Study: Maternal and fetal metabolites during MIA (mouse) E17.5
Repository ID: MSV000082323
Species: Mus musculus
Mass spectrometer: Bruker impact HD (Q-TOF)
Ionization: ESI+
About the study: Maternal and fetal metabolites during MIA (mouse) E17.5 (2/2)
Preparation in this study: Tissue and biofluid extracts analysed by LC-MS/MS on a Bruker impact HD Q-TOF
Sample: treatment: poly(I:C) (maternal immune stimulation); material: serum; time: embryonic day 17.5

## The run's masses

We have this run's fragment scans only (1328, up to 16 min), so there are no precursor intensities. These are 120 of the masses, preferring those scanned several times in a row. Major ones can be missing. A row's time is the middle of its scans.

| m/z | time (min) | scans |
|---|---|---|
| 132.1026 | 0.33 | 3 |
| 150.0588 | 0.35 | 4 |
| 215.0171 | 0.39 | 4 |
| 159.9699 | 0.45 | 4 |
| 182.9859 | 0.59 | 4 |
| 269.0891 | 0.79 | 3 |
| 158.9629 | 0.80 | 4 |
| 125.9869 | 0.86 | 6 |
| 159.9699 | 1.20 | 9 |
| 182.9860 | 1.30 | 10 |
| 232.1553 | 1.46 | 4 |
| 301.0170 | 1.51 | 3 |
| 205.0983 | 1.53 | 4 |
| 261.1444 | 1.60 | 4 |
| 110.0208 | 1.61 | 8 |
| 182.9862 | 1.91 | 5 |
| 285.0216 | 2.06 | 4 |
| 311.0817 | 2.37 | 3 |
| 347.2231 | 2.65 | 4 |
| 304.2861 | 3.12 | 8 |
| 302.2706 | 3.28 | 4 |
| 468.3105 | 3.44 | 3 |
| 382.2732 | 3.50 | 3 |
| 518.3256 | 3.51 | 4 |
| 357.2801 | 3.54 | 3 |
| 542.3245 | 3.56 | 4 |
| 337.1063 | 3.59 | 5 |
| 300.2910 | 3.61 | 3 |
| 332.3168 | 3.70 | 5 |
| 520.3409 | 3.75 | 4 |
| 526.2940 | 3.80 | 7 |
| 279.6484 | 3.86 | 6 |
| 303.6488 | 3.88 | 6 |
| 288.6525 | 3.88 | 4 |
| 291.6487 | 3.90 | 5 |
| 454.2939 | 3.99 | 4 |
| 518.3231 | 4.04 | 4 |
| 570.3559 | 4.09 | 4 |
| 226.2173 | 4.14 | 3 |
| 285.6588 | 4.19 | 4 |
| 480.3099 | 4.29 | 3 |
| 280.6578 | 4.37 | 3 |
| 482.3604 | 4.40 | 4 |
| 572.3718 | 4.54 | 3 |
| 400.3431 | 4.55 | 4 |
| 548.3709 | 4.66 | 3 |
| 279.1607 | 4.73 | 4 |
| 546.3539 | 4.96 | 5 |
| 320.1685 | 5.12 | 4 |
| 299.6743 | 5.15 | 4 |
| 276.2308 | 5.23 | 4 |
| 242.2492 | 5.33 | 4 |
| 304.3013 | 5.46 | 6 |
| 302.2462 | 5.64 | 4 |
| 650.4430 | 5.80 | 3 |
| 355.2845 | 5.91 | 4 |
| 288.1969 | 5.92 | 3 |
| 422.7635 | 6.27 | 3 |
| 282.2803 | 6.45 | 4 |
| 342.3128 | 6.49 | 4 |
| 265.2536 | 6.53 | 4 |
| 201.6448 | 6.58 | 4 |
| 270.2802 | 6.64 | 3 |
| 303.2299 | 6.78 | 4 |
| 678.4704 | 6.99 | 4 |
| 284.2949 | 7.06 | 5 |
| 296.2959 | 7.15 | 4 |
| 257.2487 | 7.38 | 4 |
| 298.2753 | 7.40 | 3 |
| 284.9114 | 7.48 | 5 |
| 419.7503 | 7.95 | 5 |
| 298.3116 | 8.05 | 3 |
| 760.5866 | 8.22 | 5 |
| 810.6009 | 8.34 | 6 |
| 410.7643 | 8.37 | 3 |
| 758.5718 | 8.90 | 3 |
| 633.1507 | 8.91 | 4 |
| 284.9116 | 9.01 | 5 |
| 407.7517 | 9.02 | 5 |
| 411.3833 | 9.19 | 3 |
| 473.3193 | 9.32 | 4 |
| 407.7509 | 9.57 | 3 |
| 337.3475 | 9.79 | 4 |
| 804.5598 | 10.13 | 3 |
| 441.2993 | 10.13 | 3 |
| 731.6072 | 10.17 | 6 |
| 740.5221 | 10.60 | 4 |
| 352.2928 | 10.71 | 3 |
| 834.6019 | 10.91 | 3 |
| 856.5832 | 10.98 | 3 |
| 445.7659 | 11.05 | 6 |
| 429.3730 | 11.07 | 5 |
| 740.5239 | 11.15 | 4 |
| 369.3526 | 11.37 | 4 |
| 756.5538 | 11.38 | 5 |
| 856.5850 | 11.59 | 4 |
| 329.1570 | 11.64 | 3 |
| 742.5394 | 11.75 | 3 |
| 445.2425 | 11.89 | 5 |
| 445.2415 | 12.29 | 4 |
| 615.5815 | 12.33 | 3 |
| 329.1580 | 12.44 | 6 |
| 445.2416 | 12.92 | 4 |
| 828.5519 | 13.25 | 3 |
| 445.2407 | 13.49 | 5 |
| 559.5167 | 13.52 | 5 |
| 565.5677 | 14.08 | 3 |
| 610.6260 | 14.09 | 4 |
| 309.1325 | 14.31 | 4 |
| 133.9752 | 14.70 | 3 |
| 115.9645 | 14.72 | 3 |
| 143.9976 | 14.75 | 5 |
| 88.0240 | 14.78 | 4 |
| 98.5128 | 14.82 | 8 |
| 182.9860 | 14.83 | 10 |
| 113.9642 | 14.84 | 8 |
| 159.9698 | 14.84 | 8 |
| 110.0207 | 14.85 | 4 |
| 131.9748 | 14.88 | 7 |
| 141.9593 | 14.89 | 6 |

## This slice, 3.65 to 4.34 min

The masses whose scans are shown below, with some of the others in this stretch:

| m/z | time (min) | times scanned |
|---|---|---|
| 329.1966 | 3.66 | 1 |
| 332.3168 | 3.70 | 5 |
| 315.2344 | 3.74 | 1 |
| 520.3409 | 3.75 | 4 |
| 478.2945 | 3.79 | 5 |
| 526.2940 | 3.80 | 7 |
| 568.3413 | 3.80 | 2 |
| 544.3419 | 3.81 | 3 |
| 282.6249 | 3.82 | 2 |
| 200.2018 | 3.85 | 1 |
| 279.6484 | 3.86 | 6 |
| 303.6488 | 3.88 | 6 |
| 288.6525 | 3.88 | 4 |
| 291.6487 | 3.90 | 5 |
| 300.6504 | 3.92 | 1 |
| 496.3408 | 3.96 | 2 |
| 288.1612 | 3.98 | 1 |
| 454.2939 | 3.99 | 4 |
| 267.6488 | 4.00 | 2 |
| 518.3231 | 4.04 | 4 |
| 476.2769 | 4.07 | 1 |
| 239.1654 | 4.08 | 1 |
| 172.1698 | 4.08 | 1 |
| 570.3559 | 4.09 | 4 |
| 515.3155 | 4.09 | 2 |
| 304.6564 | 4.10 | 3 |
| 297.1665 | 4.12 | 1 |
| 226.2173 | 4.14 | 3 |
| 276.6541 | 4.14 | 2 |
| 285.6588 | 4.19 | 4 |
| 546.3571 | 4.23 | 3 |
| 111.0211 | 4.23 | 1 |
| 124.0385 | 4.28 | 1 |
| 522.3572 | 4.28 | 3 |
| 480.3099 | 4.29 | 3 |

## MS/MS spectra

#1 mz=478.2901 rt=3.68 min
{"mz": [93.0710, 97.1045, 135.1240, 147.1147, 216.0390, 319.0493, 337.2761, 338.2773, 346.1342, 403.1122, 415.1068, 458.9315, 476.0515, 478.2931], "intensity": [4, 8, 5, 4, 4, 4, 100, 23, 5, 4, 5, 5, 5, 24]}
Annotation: Ion formula probably C23H45NO7P+.
Assigned peaks:
337.2761 = C21H37O3+
478.2931 = C23H45NO7P+ precursor

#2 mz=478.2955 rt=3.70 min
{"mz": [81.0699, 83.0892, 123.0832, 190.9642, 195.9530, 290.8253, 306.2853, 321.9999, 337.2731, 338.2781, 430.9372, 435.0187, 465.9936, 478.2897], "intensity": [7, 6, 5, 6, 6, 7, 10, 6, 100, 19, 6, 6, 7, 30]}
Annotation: LPE 18:2, C23H44NO7P, [M+H]+; lysophosphatidylethanolamine by its class-specific fragments.
Assigned peaks:
81.0699 = C6H9+
337.2731 = C21H37O3+
478.2897 = C23H45NO7P+ precursor

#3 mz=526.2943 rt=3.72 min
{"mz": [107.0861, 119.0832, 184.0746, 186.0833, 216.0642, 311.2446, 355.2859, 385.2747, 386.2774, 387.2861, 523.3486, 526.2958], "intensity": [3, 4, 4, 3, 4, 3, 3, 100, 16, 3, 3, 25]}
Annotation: Fragments are those of a lysophosphatidylethanolamine. Mass fits LPE 22:6, C27H44NO7P, as [M+H]+. The chain is known only by its carbons and double bonds.
Assigned peaks:
385.2747 = C25H37O3+
526.2958 = C27H45NO7P+ precursor

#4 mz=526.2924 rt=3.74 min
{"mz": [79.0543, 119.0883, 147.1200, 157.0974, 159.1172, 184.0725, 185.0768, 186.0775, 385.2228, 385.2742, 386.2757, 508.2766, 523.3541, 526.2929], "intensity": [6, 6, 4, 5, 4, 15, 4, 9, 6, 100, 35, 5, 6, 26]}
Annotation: Composition C27H45NO7P+; not identified further.
Assigned peaks:
79.0543 = C6H7+
159.1172 = C12H15+
186.0775 = C8H12NO4+
385.2742 = C25H37O3+
526.2929 = C27H45NO7P+ precursor

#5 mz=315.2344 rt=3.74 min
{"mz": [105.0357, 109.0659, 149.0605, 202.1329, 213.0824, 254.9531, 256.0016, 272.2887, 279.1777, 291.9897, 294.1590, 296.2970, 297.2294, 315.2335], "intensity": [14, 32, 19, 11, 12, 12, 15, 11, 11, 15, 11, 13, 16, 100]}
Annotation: Ion formula probably C21H31O2+. A better scan would help confirm this.

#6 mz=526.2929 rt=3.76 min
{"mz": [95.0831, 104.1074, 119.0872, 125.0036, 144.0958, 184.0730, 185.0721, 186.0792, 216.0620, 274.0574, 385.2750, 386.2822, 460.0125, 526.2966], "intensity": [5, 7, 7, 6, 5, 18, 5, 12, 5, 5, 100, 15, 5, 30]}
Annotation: Composition C27H45NO7P+; not identified further.
Assigned peaks:
104.1074 = C5H14NO+
119.0872 = C9H11+
184.0730 = C5H15NO4P+
385.2750 = C25H37O3+
386.2822 = C21H41NO3P+
526.2966 = C27H45NO7P+ precursor

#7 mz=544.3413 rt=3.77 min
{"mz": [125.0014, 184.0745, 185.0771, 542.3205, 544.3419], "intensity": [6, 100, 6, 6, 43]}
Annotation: Ion C28H51NO7P+, likely [M+H]+ of C28H50NO7P; structure open.
Assigned peaks:
125.0014 = C2H6O4P+
184.0745 = C5H15NO4P+
544.3419 = C28H51NO7P+ precursor

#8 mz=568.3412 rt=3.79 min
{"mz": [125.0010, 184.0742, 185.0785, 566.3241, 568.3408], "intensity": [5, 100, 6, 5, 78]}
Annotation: Composition C30H51NO7P+; not identified further. Likely class: Glycerophospholipids.
Assigned peaks:
125.0010 = C2H6O4P+
184.0742 = C5H15NO4P+
568.3408 = C30H51NO7P+ precursor

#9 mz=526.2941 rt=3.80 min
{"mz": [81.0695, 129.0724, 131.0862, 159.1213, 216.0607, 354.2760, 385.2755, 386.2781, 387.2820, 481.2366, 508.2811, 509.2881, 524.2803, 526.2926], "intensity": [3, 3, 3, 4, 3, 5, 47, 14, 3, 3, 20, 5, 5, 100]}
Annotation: [M+H]+ of LPE 22:6, C27H44NO7P (rule-based lipid annotation).
Assigned peaks:
81.0695 = C6H9+
131.0862 = C10H11+
385.2755 = C25H37O3+
481.2366 = C25H38O7P+ loss of C2H7N
508.2811 = C27H43NO6P+ loss of H2O
526.2926 = C27H45NO7P+ precursor

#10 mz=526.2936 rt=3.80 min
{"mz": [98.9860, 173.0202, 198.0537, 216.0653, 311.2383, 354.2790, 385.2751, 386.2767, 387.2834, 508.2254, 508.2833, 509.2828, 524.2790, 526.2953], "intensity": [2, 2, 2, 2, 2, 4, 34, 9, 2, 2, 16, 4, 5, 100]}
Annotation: [M+H]+ of LPE 22:6, C27H44NO7P (rule-based lipid annotation).
Assigned peaks:
198.0537 = C5H13NO5P+
385.2751 = C25H37O3+
508.2833 = C27H43NO6P+ loss of H2O
526.2953 = C27H45NO7P+ precursor

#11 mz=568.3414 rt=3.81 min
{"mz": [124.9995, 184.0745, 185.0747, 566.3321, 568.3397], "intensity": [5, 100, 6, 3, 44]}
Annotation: Composition C30H51NO7P+; not identified further.
Assigned peaks:
124.9995 = C2H6O4P+
184.0745 = C5H15NO4P+
568.3397 = C30H51NO7P+ precursor

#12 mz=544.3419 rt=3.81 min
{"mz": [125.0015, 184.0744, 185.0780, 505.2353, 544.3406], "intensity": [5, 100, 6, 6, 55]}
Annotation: Ion C28H51NO7P+, likely [M+H]+ of C28H50NO7P; structure open.
Assigned peaks:
125.0015 = C2H6O4P+
184.0744 = C5H15NO4P+
544.3406 = C28H51NO7P+ precursor

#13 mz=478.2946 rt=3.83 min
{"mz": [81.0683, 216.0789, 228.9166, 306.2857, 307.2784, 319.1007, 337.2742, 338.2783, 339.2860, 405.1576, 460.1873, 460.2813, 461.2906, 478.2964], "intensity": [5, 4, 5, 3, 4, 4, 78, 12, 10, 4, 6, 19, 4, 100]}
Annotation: [M+H]+ of LPE 18:2, C23H44NO7P (rule-based lipid annotation).
Assigned peaks:
216.0789 = C9H15NO3P+
337.2742 = C21H37O3+
460.2813 = C23H43NO6P+ loss of H2O
478.2964 = C23H45NO7P+ precursor

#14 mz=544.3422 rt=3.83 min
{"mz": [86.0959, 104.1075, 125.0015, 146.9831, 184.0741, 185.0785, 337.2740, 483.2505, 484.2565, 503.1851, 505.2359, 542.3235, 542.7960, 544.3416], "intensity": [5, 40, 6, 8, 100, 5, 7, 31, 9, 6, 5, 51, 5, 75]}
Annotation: [M+H]+ of LPC 20:4, C28H50NO7P.
Assigned peaks:
86.0959 = C5H12N+
104.1075 = C5H14NO+
125.0015 = C2H6O4P+
184.0741 = C5H15NO4P+
337.2740 = C21H37O3+
544.3416 = C28H51NO7P+ precursor

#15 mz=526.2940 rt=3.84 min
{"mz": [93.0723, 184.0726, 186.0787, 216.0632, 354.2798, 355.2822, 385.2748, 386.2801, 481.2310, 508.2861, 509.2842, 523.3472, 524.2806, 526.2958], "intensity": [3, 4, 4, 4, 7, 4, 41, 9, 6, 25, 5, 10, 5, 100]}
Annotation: Composition C27H45NO7P+; not identified further.
Assigned peaks:
184.0726 = C5H15NO4P+
216.0632 = C5H15NO6P+
385.2748 = C25H37O3+
508.2861 = C27H43NO6P+ loss of H2O
526.2958 = C27H45NO7P+ precursor

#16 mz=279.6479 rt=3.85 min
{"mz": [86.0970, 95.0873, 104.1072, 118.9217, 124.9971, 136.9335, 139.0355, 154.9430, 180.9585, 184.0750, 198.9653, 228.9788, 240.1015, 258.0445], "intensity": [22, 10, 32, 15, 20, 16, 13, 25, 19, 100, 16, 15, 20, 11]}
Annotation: Formula: undetermined. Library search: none.

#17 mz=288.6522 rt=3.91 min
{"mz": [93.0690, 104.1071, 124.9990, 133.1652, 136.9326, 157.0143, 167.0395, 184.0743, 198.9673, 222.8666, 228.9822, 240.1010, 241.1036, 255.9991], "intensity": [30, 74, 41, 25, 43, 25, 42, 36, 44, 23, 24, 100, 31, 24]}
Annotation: Formula: undetermined. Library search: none.

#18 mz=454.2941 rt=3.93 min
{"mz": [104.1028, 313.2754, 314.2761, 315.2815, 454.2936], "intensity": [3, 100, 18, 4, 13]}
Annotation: Lipid: LPE 16:0 (C21H44NO7P, [M+H]+). The spectrum gives chain length, not branching or attachment site.
Assigned peaks:
313.2754 = C19H37O3+
454.2936 = C21H45NO7P+ precursor

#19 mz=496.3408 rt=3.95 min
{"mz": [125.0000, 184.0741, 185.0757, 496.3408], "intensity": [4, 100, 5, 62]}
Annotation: Composition C24H51NO7P+; not identified further.
Assigned peaks:
125.0000 = C2H6O4P+
184.0741 = C5H15NO4P+
496.3408 = C24H51NO7P+ precursor

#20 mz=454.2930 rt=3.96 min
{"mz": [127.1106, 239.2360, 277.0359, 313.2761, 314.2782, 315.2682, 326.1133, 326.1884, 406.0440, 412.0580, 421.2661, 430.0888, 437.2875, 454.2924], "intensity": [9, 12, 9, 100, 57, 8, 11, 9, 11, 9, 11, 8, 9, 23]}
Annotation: Level 3: LPE 16:0 | C21H44NO7P | [M+H]+.
Assigned peaks:
239.2360 = C16H31O+
313.2761 = C19H37O3+
454.2924 = C21H45NO7P+ precursor

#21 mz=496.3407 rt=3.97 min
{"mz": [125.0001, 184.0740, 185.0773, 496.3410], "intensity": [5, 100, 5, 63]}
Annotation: Composition C24H51NO7P+; not identified further. Likely class: Glycerophospholipids.
Assigned peaks:
125.0001 = C2H6O4P+
184.0740 = C5H15NO4P+
496.3410 = C24H51NO7P+ precursor

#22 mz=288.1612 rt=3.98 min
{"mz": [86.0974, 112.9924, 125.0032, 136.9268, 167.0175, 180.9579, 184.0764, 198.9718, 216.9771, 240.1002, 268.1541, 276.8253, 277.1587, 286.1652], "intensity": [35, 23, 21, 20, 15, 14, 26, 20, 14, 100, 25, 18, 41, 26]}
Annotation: Formula: undetermined. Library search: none.

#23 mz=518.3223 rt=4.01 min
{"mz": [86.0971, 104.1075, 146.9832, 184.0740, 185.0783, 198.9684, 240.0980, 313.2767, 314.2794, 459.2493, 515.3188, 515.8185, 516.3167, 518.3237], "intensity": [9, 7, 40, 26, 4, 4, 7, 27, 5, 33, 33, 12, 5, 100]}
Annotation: Probably LPC 16:0, C24H50NO7P, as [M+Na]+.
Assigned peaks:
86.0971 = C5H12N+
104.1075 = C5H14NO+
146.9832 = C2H5NaO4P+
313.2767 = C19H37O3+
459.2493 = C21H41NaO7P+ loss of C3H9N

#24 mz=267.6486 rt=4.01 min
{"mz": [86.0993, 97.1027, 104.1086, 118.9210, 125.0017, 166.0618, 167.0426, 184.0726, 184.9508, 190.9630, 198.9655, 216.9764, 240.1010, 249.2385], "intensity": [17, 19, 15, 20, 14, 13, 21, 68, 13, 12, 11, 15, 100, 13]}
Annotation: Formula: undetermined. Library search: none.

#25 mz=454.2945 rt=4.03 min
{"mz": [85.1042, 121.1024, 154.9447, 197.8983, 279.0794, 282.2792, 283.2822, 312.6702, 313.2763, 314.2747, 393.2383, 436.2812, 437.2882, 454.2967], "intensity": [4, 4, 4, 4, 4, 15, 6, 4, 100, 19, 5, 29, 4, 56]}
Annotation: Lipid: LPE 16:0 (C21H44NO7P, [M+H]+).
Assigned peaks:
282.2792 = C18H36NO+
313.2763 = C19H37O3+
393.2383 = C19H38O6P+ loss of C2H7NO
436.2812 = C21H43NO6P+ loss of H2O
454.2967 = C21H45NO7P+ precursor

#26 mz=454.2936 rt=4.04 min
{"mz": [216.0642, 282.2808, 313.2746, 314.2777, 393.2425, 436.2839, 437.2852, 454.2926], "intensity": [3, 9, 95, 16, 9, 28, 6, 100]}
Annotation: lysophosphatidylethanolamine; LPE 16:0; C21H44NO7P; [M+H]+.
Assigned peaks:
282.2808 = C18H36NO+
313.2746 = C19H37O3+
393.2425 = C19H38O6P+ loss of C2H7NO
436.2839 = C21H43NO6P+ loss of H2O
454.2926 = C21H45NO7P+ precursor

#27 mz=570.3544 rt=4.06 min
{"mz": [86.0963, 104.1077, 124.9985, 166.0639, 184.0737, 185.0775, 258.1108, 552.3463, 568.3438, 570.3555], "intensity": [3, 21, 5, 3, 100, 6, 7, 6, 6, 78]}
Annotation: [M+H]+ of LPC 22:5, C30H52NO7P (rule-based lipid annotation). The chain is known only by its carbons and double bonds.
Assigned peaks:
104.1077 = C5H14NO+
184.0737 = C5H15NO4P+
258.1108 = C8H21NO6P+
552.3463 = C30H51NO6P+ loss of H2O
570.3555 = C30H53NO7P+ precursor

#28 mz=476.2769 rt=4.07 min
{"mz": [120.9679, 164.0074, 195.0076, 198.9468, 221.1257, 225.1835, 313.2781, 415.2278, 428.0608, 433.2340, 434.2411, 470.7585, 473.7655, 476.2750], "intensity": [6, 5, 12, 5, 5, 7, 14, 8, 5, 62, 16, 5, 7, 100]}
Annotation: Elutes with scan 18, and together they fit one molecule, C21H44NO7P, as [M+H]+ there and [M+Na]+ here. Tentatively the lipid LPE 16:0 (C21H44NO7P, [M+Na]+).
Assigned peaks:
120.9679 = C2H2O4P+
225.1835 = C12H26NaO2+
433.2340 = C19H39NaO7P+ loss of C2H5N
476.2750 = C21H44NNaO7P+ precursor

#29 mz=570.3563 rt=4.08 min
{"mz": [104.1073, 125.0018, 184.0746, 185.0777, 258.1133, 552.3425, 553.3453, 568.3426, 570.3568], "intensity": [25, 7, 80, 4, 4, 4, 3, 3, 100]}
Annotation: [M+H]+ of LPC 22:5, C30H52NO7P (rule-based lipid annotation).
Assigned peaks:
104.1073 = C5H14NO+
184.0746 = C5H15NO4P+
552.3425 = C30H51NO6P+ loss of H2O
570.3568 = C30H53NO7P+ precursor

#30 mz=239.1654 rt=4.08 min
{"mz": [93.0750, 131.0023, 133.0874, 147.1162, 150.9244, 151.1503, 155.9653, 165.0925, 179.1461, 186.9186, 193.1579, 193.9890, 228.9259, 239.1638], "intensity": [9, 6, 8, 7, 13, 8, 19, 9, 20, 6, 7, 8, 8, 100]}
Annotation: Composition C14H23O3+; not identified further. A better scan would help confirm this.

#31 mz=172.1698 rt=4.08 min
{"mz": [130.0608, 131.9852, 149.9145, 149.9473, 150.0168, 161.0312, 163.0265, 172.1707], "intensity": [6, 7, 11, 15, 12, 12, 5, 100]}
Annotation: Ion formula probably C10H22NO+.

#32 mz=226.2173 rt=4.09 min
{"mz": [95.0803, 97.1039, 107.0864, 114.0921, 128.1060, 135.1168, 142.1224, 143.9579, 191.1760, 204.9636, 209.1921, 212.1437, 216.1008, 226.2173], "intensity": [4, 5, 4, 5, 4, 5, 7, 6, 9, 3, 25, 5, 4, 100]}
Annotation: Ion C14H28NO+, likely [M+H]+ of C14H27NO; structure open.

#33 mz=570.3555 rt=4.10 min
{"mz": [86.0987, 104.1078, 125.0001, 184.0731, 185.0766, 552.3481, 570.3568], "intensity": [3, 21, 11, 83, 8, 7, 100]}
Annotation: Level 3: LPC 22:5 | C30H52NO7P | [M+H]+.
Assigned peaks:
104.1078 = C5H14NO+
125.0001 = C2H6O4P+
184.0731 = C5H15NO4P+
552.3481 = C30H51NO6P+ loss of H2O
570.3568 = C30H53NO7P+ precursor

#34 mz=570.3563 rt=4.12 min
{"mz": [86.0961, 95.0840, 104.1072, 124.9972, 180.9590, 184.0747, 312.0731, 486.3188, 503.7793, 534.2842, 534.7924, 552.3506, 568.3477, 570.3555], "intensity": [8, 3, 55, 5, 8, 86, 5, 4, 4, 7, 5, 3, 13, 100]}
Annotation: lysophosphatidylcholine; LPC 22:5; C30H52NO7P; [M+H]+. The chain is known only by its carbons and double bonds.
Assigned peaks:
86.0961 = C5H12N+
104.1072 = C5H14NO+
184.0747 = C5H15NO4P+
486.3188 = C29H45NO3P+
570.3555 = C30H53NO7P+ precursor

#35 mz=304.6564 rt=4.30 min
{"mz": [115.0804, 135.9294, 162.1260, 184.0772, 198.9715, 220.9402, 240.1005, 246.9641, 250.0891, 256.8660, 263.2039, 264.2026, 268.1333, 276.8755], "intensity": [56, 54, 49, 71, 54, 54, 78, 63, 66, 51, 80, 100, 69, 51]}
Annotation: Formula: undetermined. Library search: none.

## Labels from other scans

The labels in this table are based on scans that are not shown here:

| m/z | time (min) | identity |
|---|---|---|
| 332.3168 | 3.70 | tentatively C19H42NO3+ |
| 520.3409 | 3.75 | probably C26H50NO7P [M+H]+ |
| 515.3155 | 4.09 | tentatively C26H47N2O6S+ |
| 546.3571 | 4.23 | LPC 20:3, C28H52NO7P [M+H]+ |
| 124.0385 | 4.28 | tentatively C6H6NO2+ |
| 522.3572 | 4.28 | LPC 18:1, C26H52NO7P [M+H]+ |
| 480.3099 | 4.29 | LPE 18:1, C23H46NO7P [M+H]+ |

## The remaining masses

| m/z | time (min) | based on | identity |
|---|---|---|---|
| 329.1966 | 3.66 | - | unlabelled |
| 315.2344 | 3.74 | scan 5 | tentatively C21H31O2+ |
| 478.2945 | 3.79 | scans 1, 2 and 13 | LPE 18:2, C23H44NO7P [M+H]+ |
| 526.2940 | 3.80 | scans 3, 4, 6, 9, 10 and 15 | LPE 22:6, C27H44NO7P [M+H]+ |
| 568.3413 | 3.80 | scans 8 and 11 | C30H51NO7P+ |
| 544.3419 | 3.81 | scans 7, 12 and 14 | LPC 20:4, C28H50NO7P [M+H]+ |
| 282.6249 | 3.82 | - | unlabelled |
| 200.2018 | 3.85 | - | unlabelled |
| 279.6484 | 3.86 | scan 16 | unlabelled |
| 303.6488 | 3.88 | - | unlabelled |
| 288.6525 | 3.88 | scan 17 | unlabelled |
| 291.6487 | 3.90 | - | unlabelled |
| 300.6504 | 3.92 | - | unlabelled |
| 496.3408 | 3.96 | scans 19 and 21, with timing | probably [M+H]+ of the molecule that gives 518.3231 (likely LPC 16:0) |
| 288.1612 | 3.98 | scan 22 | unlabelled |
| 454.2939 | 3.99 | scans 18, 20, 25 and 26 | LPE 16:0, C21H44NO7P [M+H]+ |
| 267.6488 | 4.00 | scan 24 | unlabelled |
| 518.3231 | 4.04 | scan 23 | likely LPC 16:0, C24H50NO7P [M+Na]+ |
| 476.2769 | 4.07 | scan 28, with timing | probably [M+Na]+ of the molecule that gives 454.2939 (LPE 16:0) |
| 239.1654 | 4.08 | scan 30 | probably C14H23O3+ |
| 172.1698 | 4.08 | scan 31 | tentatively C10H22NO+ |
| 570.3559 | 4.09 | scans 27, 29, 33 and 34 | LPC 22:5, C30H52NO7P [M+H]+ |
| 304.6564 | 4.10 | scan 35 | unlabelled |
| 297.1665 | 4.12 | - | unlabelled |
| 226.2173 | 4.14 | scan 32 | probably C14H27NO [M+H]+ |
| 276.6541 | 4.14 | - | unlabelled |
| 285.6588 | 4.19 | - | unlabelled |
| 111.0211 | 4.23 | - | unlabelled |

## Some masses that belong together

- At 3.99 min, 2 masses probably come from one molecule, LPE 16:0 (C21H44NO7P): 454.2939 [M+H]+ and 476.2769 [M+Na]+.
- At 4.04 min, 2 masses probably come from one molecule, likely LPC 16:0 (C24H50NO7P): 518.3231 [M+Na]+ and 496.3408 [M+H]+.